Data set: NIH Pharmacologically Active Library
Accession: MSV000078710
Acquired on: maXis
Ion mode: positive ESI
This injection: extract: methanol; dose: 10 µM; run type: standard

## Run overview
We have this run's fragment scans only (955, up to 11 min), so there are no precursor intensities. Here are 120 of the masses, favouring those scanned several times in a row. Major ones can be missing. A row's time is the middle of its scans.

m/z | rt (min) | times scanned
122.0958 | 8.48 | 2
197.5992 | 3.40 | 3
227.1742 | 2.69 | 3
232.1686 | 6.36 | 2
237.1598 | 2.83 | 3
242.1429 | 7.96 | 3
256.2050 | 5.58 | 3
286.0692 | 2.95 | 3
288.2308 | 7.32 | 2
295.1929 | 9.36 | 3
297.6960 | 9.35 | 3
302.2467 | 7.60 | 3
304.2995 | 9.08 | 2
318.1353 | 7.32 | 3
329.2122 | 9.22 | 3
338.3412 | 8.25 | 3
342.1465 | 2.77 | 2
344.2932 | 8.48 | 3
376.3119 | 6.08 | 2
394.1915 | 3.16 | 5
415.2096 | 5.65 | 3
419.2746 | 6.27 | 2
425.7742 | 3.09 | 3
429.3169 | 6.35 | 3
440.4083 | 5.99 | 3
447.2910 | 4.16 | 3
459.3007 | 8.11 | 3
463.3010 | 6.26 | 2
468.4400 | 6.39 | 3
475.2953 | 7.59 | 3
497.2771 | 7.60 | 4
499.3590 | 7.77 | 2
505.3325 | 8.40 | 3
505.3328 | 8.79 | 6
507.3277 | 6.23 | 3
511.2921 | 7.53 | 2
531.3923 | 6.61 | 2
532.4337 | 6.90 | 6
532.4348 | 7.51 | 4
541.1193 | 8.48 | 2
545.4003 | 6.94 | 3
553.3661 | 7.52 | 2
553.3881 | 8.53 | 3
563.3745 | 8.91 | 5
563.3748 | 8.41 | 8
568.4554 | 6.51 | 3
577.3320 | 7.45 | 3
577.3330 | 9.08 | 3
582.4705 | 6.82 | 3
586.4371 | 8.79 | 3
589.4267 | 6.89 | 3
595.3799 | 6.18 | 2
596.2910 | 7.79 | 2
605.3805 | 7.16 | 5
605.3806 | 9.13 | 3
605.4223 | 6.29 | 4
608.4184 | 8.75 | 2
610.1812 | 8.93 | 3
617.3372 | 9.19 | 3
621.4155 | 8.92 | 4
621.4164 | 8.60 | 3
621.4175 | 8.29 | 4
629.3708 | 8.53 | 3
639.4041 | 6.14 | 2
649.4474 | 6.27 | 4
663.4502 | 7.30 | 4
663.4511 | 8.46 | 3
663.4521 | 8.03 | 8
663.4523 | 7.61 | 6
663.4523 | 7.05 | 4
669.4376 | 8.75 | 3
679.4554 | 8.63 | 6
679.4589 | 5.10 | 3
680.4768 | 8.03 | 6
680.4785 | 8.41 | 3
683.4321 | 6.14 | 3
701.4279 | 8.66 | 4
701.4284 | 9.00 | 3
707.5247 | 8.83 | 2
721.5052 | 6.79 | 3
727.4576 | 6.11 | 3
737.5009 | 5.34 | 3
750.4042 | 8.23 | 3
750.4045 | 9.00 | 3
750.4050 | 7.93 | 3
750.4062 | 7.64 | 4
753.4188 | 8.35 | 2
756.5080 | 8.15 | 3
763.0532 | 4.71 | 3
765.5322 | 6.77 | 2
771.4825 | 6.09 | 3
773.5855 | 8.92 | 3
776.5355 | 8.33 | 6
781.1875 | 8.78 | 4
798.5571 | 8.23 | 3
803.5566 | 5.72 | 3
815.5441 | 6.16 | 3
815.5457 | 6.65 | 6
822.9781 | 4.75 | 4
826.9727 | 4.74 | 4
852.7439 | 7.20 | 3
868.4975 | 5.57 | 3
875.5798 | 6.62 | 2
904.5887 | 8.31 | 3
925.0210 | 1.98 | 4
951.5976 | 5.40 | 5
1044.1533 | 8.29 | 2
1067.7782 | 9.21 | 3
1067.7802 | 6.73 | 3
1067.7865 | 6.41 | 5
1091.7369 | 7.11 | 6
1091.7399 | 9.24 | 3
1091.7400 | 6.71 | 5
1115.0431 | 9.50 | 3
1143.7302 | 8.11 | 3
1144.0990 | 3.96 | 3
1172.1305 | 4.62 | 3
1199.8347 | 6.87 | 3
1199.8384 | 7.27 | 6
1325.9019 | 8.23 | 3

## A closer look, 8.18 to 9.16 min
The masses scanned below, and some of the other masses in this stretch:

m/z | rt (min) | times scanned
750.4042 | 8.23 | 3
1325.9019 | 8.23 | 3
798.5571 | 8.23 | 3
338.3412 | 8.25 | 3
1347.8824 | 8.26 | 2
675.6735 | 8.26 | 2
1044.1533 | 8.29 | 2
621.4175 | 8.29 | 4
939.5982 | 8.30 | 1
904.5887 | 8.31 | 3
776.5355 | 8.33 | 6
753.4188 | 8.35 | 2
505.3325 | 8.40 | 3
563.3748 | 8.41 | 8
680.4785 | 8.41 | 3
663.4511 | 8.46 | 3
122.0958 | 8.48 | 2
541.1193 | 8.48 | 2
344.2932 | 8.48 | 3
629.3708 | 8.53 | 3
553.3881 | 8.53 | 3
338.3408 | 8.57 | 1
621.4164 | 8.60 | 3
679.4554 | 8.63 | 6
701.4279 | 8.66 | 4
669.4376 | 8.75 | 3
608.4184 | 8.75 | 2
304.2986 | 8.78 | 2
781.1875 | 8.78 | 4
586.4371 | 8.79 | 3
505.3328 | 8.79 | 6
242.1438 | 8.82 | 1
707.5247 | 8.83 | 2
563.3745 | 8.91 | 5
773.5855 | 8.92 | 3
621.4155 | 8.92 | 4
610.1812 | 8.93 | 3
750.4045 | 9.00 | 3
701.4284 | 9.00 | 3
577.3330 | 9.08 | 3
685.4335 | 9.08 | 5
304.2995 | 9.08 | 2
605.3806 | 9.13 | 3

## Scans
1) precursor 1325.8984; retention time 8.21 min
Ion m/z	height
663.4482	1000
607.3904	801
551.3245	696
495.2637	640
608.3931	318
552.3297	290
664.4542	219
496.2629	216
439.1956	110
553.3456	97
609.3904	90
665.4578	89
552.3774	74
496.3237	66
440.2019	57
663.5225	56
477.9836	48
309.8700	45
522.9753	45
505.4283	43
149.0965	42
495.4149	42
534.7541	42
Ion formula probably C84H127O8P2+. This ion alone may not settle the call. Some main peaks are unassigned, so the spectrum may be mixed.

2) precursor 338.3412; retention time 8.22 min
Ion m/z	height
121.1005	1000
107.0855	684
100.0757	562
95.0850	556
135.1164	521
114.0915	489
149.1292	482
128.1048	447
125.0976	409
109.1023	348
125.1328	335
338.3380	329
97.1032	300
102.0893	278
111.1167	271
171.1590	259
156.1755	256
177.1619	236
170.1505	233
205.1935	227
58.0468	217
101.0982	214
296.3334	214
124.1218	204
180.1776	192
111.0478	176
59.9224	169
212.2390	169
A weak lead: FA 22:1 amide, C22H43NO, [M+H]+. Confidence 0.58.
Peaks:
338.3380: precursor
296.3334: C20H42N+ (loss of C2H2O)
212.2390: C14H30N+
177.1619: C13H21+
156.1755: C10H22N+
135.1164: C10H15+
128.1048: C7H14NO+
125.1328: C9H17+
125.0976: C8H13O+
121.1005: C9H13+
114.0915: C6H12NO+
111.1167: C8H15+
109.1023: C8H13+
107.0855: C8H11+
102.0893: C5H12NO+
100.0757: C5H10NO+
95.0850: C7H11+

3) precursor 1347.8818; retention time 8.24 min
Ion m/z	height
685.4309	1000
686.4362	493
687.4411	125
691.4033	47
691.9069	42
Ion formula probably C84H126NaO8P2+. This ion alone may not settle the call. Some main peaks are unassigned, so the spectrum may be mixed.

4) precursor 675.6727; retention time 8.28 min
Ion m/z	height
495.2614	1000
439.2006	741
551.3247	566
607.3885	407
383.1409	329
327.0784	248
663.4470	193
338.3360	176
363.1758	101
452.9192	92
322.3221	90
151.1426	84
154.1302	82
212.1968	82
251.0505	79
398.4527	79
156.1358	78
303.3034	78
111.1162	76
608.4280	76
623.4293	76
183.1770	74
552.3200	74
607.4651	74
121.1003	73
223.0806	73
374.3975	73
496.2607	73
Ion formula probably C44H87N2O2+. A better scan would help confirm this. Some main peaks are unassigned, so the spectrum may be mixed.

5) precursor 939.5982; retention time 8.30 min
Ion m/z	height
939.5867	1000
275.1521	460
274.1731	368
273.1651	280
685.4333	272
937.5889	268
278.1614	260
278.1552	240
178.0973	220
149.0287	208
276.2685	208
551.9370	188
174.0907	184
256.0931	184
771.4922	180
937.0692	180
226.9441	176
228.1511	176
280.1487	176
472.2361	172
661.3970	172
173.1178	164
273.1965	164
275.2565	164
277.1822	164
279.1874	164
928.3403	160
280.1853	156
Ion formula probably C56H84NaO10+. This ion alone may not settle the call. Confidence 0.79.
Peaks:
939.5867: precursor
771.4922: C43H72NaO10+
277.1822: C17H25O3+
275.2565: C16H35O3+
173.1178: C9H17O3+

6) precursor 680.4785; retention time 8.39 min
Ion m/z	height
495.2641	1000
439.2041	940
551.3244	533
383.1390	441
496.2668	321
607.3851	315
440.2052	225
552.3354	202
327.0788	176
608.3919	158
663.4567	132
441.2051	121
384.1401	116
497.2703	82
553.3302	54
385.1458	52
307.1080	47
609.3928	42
[M+NH4]+ of C42H63O4P, probably Tris(2,4-di-tert-butylphenyl)phosphate, CC(C)(C)c1ccc(OP(=O)(Oc2ccc(C(C)(C)C)cc2C(C)(C)C)Oc2ccc(C(C)(C)C)cc2C(C)(C)C)c(C(C)(C)C)c1. Confidence 0.84. Class: Organic phosphoric acids and derivatives.
Candidates for C42H63O4P [M+NH4]+, with the chance of each:
Tris(2,4-di-tert-butylphenyl)phosphate, CC(C)(C)c1ccc(OP(=O)(Oc2ccc(C(C)(C)C)cc2C(C)(C)C)Oc2ccc(C(C)(C)C)cc2C(C)(C)C)c(C(C)(C)C)c1, p=84%
something else, p=16%
Peaks:
663.4567: C42H64O4P+ (loss of NH3)
607.3851: C38H56O4P+ (loss of C4H11N)
551.3244: C34H48O4P+
495.2641: C30H40O4P+
439.2041: C26H32O4P+
383.1390: C22H24O4P+

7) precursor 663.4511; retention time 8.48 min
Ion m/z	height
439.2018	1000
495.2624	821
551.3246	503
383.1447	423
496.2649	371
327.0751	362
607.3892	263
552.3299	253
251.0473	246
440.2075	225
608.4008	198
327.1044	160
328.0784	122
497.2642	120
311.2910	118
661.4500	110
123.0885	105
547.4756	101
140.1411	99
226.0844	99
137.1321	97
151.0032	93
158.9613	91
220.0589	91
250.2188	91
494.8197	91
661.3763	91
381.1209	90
Comes out with scan 6, and the two masses fit one molecule, C42H63O4P, as [M+NH4]+ there and [M+H]+ here. The ion is then C42H64O4P+.
Candidates for C42H63O4P [M+H]+, with the chance of each:
Tris(2,4-di-tert-butylphenyl)phosphate, CC(C)(C)c1ccc(OP(=O)(Oc2ccc(C(C)(C)C)cc2C(C)(C)C)Oc2ccc(C(C)(C)C)cc2C(C)(C)C)c(C(C)(C)C)c1, p=31%
tris(2,6-ditert-butylphenyl) phosphate, CC(C)(C)c1cccc(C(C)(C)C)c1OP(=O)(Oc1c(C(C)(C)C)cccc1C(C)(C)C)Oc1c(C(C)(C)C)cccc1C(C)(C)C, p=5%
something else, p=64%
Peaks:
607.3892: C38H56O4P+ (loss of C4H8)
551.3246: C34H48O4P+
495.2624: C30H40O4P+
439.2018: C26H32O4P+
381.1209: C22H22O4P+
327.0751: C18H16O4P+
137.1321: C10H17+

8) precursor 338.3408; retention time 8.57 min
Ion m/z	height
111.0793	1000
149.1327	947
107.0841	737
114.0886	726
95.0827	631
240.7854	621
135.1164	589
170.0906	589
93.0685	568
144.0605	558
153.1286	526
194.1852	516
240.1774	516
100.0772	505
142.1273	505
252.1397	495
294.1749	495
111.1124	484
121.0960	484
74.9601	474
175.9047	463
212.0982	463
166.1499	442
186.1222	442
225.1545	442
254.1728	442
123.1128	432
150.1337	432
Ion formula probably C22H44NO+. A better scan would help confirm this. Some main peaks are unassigned, so the spectrum may be mixed.

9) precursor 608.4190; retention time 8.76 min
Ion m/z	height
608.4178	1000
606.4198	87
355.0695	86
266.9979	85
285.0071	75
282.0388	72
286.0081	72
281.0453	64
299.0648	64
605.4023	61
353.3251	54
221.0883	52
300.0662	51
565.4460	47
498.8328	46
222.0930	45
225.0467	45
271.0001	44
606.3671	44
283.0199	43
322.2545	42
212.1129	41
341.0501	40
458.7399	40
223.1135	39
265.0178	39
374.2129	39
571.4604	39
Likely siloxane background ion. A better scan would help confirm this. Confidence 0.91.

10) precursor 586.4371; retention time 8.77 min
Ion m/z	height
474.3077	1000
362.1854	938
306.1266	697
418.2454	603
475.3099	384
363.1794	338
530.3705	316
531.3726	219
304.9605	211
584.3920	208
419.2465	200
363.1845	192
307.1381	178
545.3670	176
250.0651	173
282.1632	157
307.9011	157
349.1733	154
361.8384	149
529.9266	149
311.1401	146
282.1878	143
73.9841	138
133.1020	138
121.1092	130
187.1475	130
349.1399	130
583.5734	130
Ion formula probably C36H61NO3P+. A better scan would help confirm this.

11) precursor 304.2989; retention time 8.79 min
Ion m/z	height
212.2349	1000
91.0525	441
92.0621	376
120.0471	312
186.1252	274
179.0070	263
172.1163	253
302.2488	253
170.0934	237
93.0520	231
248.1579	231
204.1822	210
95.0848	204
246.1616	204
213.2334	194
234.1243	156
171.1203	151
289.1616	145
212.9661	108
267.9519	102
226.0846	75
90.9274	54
[M]+ of C21H38N; probably Benzododecinium, CCCCCCCCCCCC[N+](C)(C)Cc1ccccc1 or a near isomer. Some main peaks are unassigned, so the spectrum may be mixed.

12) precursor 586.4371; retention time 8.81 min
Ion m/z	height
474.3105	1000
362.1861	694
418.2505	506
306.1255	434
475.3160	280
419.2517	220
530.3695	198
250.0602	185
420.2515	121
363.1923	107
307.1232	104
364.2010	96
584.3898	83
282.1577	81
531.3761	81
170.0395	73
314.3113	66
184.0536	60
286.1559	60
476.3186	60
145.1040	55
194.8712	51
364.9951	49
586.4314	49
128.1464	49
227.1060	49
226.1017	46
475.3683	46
Likely formula C36H60NO3P ([M+H]+, ion C36H61NO3P+). Confidence 0.79. Class: Benzene and substituted derivatives.
Candidates for C36H60NO3P [M+H]+, with the chance of each:
CCCCN(CCCC)P(=O)(Oc1ccc(C(C)(C)C)cc1C(C)(C)C)Oc1ccc(C(C)(C)C)cc1C(C)(C)C (in silico), p=11%
CC(C)(C)c1cc(C(C)(C)C)c(OP(N)(=O)Oc2c(C(C)(C)C)cc(C(C)(C)C)cc2C(C)(C)C)c(C(C)(C)C)c1 (in silico), p=3%
something else, p=86%
Peaks:
586.4314: precursor
530.3695: C32H53NO3P+ (loss of C4H8)
474.3105: C28H45NO3P+
418.2505: C24H37NO3P+
364.2010: C20H31NO3P+
362.1861: C20H29NO3P+
250.0602: C12H13NO3P+

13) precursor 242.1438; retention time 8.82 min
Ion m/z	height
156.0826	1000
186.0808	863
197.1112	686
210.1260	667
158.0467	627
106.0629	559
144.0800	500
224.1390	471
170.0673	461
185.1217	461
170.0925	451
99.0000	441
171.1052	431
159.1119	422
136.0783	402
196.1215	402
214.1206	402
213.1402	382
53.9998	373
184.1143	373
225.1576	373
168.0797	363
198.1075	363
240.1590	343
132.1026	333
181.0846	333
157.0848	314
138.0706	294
Ion formula probably C10H20N5S+.

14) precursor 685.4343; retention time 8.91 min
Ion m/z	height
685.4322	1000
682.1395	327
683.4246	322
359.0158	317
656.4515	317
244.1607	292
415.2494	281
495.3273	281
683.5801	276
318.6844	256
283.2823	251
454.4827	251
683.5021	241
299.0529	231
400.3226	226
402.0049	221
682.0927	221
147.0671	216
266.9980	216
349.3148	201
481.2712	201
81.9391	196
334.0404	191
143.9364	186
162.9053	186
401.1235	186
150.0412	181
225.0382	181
Composition C42H63NaO4P+; not identified further. This ion alone may not settle the call. Some main peaks are unassigned, so the spectrum may be mixed.

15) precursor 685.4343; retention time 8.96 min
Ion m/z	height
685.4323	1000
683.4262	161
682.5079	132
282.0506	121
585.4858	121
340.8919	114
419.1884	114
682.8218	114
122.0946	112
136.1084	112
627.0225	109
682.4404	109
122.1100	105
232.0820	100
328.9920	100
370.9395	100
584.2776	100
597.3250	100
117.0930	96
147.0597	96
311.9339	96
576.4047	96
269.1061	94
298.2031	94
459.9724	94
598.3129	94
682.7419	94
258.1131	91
Ion formula probably C42H63NaO4P+. This ion alone may not settle the call. Some main peaks are unassigned, so the spectrum may be mixed.

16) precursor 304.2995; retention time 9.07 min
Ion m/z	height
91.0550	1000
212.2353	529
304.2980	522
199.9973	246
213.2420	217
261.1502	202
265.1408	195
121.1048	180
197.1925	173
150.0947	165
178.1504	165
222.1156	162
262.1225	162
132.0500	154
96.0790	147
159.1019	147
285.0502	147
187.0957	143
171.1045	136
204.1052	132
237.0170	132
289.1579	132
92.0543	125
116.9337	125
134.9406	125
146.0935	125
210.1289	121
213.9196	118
[M]+ of C21H38N; a weak lead is Benzododecinium, CCCCCCCCCCCC[N+](C)(C)Cc1ccccc1 or something close to it. Some main peaks are unassigned, so the spectrum may be mixed.

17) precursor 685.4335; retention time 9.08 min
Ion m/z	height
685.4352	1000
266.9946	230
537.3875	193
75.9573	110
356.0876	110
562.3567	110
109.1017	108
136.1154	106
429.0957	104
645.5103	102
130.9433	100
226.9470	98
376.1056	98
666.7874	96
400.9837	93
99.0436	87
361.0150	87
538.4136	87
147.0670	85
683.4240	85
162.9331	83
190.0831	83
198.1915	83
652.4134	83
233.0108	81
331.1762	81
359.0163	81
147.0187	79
Composition C42H63NaO4P+; not identified further. This ion alone may not settle the call.

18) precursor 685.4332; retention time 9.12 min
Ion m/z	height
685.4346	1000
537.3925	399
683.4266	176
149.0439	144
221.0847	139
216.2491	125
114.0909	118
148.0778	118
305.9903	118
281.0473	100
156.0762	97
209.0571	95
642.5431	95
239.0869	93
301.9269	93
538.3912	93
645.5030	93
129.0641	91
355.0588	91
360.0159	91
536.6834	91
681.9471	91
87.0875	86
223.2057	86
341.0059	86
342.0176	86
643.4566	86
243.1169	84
Ion formula probably C42H63NaO4P+. This ion alone may not settle the call.

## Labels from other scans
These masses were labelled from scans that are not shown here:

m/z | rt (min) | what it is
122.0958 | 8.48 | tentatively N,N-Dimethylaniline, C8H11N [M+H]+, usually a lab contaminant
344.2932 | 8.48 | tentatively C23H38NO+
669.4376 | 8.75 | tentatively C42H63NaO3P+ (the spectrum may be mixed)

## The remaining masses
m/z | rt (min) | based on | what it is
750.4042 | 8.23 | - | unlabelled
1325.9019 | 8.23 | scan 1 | tentatively C84H127O8P2+ (the spectrum may be mixed)
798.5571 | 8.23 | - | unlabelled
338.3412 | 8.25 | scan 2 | tentatively FA 22:1 amide, C22H43NO [M+H]+, usually a lab contaminant
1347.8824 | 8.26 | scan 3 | tentatively C84H126NaO8P2+ (the spectrum may be mixed)
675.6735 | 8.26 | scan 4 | tentatively C44H87N2O2+ (the spectrum may be mixed)
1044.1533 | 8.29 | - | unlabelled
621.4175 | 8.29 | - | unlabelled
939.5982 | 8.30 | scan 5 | tentatively C56H84NaO10+
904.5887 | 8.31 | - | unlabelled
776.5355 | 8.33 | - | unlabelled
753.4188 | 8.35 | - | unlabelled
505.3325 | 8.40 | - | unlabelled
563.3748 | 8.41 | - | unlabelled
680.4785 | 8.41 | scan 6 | likely Tris(2,4-di-tert-butylphenyl)phosphate, C42H63O4P [M+NH4]+, usually a lab contaminant
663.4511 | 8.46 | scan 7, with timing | probably [M+H]+ of the molecule that gives 680.4785 (likely Tris(2,4-di-tert-butylphenyl)phosphate), usually a lab contaminant
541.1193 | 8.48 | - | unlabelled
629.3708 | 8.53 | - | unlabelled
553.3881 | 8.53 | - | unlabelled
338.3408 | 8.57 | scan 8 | tentatively C22H44NO+ (the spectrum may be mixed)
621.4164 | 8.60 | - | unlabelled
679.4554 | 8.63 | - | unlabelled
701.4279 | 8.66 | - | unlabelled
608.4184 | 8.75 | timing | probably [M+Na]+ of the molecule that gives 586.4371 (C36H60NO3P)
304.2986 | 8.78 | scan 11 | likely Benzododecinium or an isomer, C21H38N [M]+ (the spectrum may be mixed), usually a lab contaminant
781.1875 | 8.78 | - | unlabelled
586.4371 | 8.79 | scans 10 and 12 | probably C36H60NO3P [M+H]+
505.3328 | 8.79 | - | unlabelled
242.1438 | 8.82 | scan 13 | tentatively C10H20N5S+
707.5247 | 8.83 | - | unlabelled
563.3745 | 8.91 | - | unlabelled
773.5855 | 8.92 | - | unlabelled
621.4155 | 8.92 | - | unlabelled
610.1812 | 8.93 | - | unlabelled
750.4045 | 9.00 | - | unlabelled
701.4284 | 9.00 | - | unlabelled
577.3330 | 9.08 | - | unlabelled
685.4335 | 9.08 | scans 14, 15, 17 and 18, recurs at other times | probably C42H63NaO4P+ (the spectrum may be mixed) (perhaps background, or a peak's tail)
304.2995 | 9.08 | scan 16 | tentatively Benzododecinium or an isomer, C21H38N [M]+ (the spectrum may be mixed), usually a lab contaminant
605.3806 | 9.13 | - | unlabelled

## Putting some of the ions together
- At 8.41 min, 2 masses probably come from one molecule, likely Tris(2,4-di-tert-butylphenyl)phosphate (C42H63O4P), usually a lab contaminant: 680.4785 [M+NH4]+ and 663.4511 [M+H]+.
- At 8.79 min, 2 masses probably come from one molecule, C36H60NO3P: 586.4371 [M+H]+ and 608.4184 [M+Na]+.